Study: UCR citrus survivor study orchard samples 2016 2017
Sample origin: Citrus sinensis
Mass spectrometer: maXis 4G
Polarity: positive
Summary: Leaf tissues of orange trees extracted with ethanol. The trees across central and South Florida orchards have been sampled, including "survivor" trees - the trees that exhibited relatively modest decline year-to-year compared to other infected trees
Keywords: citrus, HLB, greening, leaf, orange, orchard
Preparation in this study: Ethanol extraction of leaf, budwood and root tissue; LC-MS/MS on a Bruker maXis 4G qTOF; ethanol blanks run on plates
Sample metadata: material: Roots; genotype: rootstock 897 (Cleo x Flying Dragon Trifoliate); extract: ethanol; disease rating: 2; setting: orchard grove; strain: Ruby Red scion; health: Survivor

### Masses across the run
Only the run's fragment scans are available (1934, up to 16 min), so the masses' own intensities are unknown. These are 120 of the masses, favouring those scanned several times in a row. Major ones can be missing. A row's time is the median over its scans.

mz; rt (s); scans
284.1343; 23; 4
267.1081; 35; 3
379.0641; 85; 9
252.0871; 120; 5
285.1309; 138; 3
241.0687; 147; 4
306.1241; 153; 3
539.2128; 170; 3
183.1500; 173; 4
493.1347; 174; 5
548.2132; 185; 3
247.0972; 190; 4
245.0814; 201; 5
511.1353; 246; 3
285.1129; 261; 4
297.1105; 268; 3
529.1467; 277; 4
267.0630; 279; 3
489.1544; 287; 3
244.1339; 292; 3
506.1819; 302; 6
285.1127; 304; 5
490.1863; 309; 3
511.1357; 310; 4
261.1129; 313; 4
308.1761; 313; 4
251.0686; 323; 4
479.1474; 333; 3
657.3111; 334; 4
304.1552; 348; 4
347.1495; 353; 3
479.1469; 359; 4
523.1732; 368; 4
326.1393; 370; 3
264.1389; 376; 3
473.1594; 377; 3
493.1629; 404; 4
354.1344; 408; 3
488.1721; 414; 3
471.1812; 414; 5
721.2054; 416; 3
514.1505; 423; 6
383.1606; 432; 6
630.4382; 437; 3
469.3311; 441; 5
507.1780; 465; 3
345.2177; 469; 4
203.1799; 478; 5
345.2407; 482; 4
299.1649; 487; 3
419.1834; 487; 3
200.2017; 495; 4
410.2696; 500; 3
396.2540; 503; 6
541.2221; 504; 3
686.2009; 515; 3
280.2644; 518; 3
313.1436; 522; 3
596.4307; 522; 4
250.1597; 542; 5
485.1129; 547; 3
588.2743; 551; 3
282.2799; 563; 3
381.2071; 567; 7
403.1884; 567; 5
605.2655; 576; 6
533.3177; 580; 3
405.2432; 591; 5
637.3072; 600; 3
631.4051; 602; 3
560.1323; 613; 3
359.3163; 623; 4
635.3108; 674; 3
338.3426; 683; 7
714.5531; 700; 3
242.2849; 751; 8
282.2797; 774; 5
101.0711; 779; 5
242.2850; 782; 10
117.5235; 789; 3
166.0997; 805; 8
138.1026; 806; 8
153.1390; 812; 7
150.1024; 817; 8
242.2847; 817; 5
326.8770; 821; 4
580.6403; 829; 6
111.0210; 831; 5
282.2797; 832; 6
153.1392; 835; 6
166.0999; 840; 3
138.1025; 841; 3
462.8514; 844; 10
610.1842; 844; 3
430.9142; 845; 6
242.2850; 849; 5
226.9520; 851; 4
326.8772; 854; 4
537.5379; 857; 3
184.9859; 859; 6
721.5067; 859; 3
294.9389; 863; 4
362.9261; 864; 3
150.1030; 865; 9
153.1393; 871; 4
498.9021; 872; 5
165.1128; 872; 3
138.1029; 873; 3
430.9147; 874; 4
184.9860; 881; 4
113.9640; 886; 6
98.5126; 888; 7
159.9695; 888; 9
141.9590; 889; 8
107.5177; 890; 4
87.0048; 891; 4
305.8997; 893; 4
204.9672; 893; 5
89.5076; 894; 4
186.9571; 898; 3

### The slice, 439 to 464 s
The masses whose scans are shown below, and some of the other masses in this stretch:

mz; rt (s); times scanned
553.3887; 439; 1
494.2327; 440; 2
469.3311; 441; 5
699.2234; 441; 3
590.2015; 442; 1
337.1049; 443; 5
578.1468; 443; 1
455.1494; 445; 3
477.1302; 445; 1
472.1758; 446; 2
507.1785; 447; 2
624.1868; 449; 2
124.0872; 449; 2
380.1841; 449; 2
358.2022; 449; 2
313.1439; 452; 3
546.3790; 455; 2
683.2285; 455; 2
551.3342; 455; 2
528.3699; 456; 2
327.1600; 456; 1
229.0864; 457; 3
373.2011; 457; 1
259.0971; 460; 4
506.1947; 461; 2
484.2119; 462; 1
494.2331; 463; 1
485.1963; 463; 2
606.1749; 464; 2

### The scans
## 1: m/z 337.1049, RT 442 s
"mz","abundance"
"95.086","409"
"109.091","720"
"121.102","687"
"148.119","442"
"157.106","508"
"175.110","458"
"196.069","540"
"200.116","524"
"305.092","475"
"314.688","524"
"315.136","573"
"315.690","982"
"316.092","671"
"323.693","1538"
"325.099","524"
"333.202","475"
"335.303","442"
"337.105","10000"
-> Low-mass fragments fit 121.102 C9H13+, 95.086 C7H11+. No confident formula. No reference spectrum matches.

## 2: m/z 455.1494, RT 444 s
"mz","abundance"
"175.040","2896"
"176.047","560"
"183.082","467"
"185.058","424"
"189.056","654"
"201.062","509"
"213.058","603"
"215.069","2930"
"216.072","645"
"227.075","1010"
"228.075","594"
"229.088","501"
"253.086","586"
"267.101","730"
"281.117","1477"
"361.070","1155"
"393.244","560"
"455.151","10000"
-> Tentative composition C28H23O6+. This ion alone may not settle the call.
Peak assignments:
175.040: C10H7O3+
183.082: C13H11O+
189.056: C11H9O3+
215.069: C13H11O3+
229.088: C14H13O3+
253.086: C16H13O3+
267.101: C17H15O3+
281.117: C18H17O3+
361.070: C21H13O6+ loss of C7H10
455.151: C28H23O6+ (precursor)

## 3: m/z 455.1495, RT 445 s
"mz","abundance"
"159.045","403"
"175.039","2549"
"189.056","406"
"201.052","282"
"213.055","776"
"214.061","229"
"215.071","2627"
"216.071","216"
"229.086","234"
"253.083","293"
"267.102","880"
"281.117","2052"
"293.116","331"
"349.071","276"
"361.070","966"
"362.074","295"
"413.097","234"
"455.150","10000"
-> Tentative composition C28H23O6+. This ion alone may not settle the call.
Peak assignments:
159.045: C10H7O2+
175.039: C10H7O3+
189.056: C11H9O3+
213.055: C13H9O3+
215.071: C13H11O3+
229.086: C14H13O3+
267.102: C17H15O3+
281.117: C18H17O3+
293.116: C19H17O3+
349.071: C20H13O6+
361.070: C21H13O6+ loss of C7H10
455.150: C28H23O6+ (precursor)

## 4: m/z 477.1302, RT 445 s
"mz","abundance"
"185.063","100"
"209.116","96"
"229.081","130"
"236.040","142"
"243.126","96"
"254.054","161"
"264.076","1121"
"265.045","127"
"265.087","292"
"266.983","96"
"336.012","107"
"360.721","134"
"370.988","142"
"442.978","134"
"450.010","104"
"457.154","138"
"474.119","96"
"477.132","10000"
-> Tentative composition C28H22NaO6+. This ion alone may not settle the call.

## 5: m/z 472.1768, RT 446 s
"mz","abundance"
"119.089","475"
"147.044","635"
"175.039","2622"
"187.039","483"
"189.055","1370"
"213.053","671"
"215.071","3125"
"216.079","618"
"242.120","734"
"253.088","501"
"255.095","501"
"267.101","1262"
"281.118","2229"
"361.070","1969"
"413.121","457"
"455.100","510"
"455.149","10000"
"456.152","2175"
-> Tentative composition C28H26NO6+.
Peak assignments:
147.044: C9H7O2+
175.039: C10H7O3+
187.039: C11H7O3+
189.055: C11H9O3+
215.071: C13H11O3+
242.120: C15H16NO2+
253.088: C16H13O3+
267.101: C17H15O3+
281.118: C18H17O3+
361.070: C21H13O6+
455.149: C28H23O6+ loss of NH3

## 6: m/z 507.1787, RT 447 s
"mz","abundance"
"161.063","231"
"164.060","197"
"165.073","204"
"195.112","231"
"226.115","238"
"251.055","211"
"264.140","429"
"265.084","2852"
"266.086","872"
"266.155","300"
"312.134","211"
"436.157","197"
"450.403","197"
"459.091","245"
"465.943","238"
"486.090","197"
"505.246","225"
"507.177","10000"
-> Tentative composition C30H28NaO6+. Class: Coumarins and derivatives. This ion alone may not settle the call.
Peak assignments:
265.084: C15H14NaO3+
507.177: C30H28NaO6+ (precursor)

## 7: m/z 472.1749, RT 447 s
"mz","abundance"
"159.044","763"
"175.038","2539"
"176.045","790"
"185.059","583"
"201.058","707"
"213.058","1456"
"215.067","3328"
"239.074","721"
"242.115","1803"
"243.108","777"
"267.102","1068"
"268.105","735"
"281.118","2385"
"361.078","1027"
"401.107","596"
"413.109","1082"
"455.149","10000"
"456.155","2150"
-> Tentative composition C28H26NO6+.
Structure candidates for C28H22O6 [M+NH4]+, most likely first:
0.14 epsilon-viniferin, Oc1ccc(C=Cc2cc(O)cc3c2C(c2cc(O)cc(O)c2)C(c2ccc(O)cc2)O3)cc1
0.04 delta-viniferin, Oc1ccc(C2Oc3ccc(C=Cc4cc(O)cc(O)c4)cc3C2c2cc(O)cc(O)c2)cc1
0.82 none of these
Peak assignments:
159.044: C10H7O2+
175.038: C10H7O3+
185.059: C12H9O2+
267.102: C17H15O3+
281.118: C18H17O3+
455.149: C28H23O6+ loss of NH3

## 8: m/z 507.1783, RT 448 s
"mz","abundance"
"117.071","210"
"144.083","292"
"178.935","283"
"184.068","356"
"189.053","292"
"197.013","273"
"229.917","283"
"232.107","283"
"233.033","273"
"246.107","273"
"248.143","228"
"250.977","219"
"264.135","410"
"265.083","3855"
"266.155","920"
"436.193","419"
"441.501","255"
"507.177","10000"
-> Composition C30H28NaO6+; not identified further. Class: Coumarins and derivatives. This ion alone may not settle the call.
Peak assignments:
117.071: C9H9+
189.053: C9H10NaO3+
265.083: C15H14NaO3+
507.177: C30H28NaO6+ (precursor)

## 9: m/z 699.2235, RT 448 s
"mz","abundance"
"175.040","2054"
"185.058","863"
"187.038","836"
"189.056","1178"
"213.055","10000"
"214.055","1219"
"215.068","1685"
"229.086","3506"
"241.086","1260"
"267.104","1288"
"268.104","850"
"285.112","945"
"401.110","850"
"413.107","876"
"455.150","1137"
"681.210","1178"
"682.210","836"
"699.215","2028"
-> Formula candidates: C37H35N2O12+, score 0.16. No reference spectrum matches.

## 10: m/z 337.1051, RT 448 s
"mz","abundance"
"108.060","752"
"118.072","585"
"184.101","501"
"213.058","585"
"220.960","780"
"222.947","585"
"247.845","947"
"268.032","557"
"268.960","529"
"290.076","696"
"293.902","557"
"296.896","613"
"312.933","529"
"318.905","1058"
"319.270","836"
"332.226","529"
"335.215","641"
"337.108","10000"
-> Tentative composition C18H18NaO5+. This ion alone may not settle the call.

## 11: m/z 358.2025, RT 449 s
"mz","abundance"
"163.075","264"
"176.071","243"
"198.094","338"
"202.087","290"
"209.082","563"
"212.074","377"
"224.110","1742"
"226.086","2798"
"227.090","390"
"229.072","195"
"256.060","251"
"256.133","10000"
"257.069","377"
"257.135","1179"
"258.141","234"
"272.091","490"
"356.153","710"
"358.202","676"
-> Composition C21H28NO4+; not identified further.
Peak assignments:
209.082: C11H13O4+
224.110: C15H14NO+
226.086: C14H12NO2+
256.133: C16H18NO2+
272.091: C15H14NO4+ loss of C6H14
358.202: C21H28NO4+ (precursor)

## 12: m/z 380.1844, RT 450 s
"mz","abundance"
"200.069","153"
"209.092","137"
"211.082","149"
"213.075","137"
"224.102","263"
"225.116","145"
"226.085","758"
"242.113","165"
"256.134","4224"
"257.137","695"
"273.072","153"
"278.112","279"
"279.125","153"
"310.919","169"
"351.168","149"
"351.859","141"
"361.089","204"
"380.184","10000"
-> Likely formula C21H27NO4 ([M+Na]+, ion C21H27NNaO4+). Class: Quinolines and derivatives.
Peak assignments:
226.085: C12H13NNaO2+
256.134: C16H18NO2+
380.184: C21H27NNaO4+ (precursor)

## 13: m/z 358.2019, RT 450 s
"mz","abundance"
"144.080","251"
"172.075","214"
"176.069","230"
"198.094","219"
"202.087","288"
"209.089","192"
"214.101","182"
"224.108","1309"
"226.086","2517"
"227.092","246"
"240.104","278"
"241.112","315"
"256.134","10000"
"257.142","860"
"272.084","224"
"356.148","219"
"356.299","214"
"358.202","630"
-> Comes out with scan 12, and the two masses fit one molecule, C21H27NO4, as [M+Na]+ there and [M+H]+ here. So this ion is probably C21H28NO4+.
Peak assignments:
224.108: C15H14NO+
226.086: C14H12NO2+
256.134: C16H18NO2+
358.202: C21H28NO4+ (precursor)

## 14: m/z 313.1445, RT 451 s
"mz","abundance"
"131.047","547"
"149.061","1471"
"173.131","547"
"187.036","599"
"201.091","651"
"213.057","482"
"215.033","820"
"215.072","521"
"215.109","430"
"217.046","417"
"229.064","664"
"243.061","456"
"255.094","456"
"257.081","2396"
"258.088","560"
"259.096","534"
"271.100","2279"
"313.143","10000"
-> Tentative composition C19H21O4+. Possibly formed in the source.

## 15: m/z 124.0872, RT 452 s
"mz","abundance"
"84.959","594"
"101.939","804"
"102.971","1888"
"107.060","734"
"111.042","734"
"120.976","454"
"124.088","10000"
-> Tentative composition C6H10N3+. This scan alone may not settle the call.

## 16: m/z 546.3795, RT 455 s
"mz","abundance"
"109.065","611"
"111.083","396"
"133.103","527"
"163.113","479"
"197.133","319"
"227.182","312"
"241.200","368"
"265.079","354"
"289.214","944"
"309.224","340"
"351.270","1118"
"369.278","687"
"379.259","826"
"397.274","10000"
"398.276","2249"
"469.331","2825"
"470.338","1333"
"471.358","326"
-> Likely formula C32H48O6 ([M+NH4]+, ion C32H52NO6+).
Peak assignments:
109.065: C7H9O+
133.103: C10H13+
163.113: C11H15O+
351.270: C25H35O+
369.278: C25H37O2+
397.274: C26H37O3+
469.331: C30H45O4+ loss of C2H7NO2

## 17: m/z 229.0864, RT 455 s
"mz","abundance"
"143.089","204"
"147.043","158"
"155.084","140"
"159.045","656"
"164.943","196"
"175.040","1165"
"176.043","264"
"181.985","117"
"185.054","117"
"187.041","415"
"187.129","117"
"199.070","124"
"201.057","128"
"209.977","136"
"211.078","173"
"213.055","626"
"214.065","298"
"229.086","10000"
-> Likely formula C14H12O3 ([M+H]+, ion C14H13O3+). Class: Coumarins and derivatives. This scan alone may not settle the call.
Structure candidates for C14H12O3 [M+H]+, most likely first:
0.08 Seselin, CC1(C)C=Cc2c(ccc3ccc(=O)oc23)O1
0.07 angenomalin, C=C(C)C1Cc2c(ccc3ccc(=O)oc23)O1
0.85 none of these
Peak assignments:
159.045: C10H7O2+ loss of C4H6O
175.040: C10H7O3+ loss of C4H6
187.041: C11H7O3+ loss of C3H6
211.078: C14H11O2+ loss of H2O
213.055: C13H9O3+ loss of CH4
229.086: C14H13O3+ (precursor)

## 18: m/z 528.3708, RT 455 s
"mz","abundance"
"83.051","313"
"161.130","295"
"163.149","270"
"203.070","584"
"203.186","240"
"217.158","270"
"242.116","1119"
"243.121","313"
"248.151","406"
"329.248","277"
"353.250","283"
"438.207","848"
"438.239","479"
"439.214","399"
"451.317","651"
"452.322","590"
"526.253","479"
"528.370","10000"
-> Tentative composition C32H50NO5+. This scan alone may not settle the call.

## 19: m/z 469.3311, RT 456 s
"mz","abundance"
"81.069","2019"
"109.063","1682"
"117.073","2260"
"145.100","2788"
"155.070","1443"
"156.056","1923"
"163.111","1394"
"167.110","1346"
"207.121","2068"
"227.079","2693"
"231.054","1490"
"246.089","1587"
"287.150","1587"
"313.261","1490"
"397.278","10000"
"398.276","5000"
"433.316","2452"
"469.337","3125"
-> Tentative composition C30H45O4+.

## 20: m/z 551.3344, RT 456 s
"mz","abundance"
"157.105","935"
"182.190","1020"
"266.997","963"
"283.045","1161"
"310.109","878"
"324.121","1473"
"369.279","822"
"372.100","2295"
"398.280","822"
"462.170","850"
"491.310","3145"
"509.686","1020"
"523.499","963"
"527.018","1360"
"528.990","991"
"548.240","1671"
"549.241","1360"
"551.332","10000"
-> Comes out with scan 16, and together they fit one molecule, C32H48O6, as [M+NH4]+ there and [M+Na]+ here. The ion is then C32H48NaO6+.

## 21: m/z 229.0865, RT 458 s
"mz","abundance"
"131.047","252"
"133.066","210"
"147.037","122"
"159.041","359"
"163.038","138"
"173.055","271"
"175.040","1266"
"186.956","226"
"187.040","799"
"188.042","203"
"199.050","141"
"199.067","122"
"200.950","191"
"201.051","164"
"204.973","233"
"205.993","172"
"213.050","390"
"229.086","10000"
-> Likely formula C14H12O3 ([M+H]+, ion C14H13O3+).

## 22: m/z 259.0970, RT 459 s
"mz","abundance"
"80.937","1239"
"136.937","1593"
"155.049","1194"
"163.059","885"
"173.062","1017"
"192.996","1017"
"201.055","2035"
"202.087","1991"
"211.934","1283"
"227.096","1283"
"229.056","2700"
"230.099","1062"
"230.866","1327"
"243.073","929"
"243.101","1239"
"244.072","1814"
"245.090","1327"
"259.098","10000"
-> Tentative composition C15H15O4+.

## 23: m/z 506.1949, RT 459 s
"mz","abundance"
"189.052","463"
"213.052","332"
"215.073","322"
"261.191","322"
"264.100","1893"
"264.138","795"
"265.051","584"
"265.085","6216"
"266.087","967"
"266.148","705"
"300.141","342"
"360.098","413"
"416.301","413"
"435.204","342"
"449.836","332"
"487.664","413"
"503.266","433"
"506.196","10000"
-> Tentative composition C30H29NNaO5+. This ion alone may not settle the call.
Peak assignments:
189.052: C9H10NaO3+
213.052: C11H10NaO3+
264.100: C15H15NNaO2+
265.051: C16H9O4+
300.141: C21H18NO+
506.196: C30H29NNaO5+ (precursor)

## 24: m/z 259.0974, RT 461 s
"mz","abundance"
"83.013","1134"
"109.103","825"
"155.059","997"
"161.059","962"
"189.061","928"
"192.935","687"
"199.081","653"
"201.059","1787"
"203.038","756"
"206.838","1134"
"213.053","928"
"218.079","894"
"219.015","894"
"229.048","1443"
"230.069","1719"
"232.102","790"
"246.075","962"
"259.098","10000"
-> Tentative composition C15H15O4+. Possibly formed in the source.

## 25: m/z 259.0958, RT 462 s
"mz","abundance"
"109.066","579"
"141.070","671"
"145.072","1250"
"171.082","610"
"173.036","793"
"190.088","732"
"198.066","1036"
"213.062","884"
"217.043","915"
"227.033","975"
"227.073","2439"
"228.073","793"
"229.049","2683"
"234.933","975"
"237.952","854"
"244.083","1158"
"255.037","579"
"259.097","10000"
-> Tentative composition C15H15O4+. Possibly formed in the source.

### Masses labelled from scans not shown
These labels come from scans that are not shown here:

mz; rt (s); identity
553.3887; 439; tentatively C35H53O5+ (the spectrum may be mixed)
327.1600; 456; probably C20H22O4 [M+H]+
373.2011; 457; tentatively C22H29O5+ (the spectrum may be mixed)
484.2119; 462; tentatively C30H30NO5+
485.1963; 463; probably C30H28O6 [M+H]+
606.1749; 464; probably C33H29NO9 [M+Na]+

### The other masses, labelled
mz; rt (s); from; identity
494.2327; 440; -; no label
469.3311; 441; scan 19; tentatively C30H45O4+
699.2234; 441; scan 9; no label
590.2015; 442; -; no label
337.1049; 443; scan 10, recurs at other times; tentatively C18H18NaO5+ (perhaps background, or a peak's tail)
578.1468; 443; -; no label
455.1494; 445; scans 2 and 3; tentatively C28H23O6+
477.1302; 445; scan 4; tentatively C28H22NaO6+
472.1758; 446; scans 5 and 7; tentatively C28H26NO6+
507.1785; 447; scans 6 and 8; tentatively C30H28NaO6+
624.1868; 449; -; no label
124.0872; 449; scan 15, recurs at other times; tentatively C6H10N3+ (perhaps background, or a peak's tail)
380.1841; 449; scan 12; probably C21H27NO4 [M+Na]+
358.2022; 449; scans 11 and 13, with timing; probably [M+H]+ of the molecule that gives 380.1841 (C21H27NO4)
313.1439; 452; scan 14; tentatively C19H21O4+
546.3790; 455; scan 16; probably C32H48O6 [M+NH4]+
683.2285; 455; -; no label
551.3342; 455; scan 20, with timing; probably [M+Na]+ of the molecule that gives 546.3790 (C32H48O6)
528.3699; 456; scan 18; tentatively C32H50NO5+
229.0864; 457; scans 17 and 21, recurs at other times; probably C14H12O3 [M+H]+ (perhaps background, or a peak's tail)
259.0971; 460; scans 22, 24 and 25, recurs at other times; tentatively C15H15O4+ (perhaps background, or a peak's tail)
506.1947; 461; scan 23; tentatively C30H29NNaO5+
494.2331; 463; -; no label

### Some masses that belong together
- At 449 s, 2 masses probably come from one molecule, C21H27NO4: 380.1841 [M+Na]+ and 358.2022 [M+H]+.
- At 455 s, 2 masses probably come from one molecule, C32H48O6: 546.3790 [M+NH4]+ and 551.3342 [M+Na]+.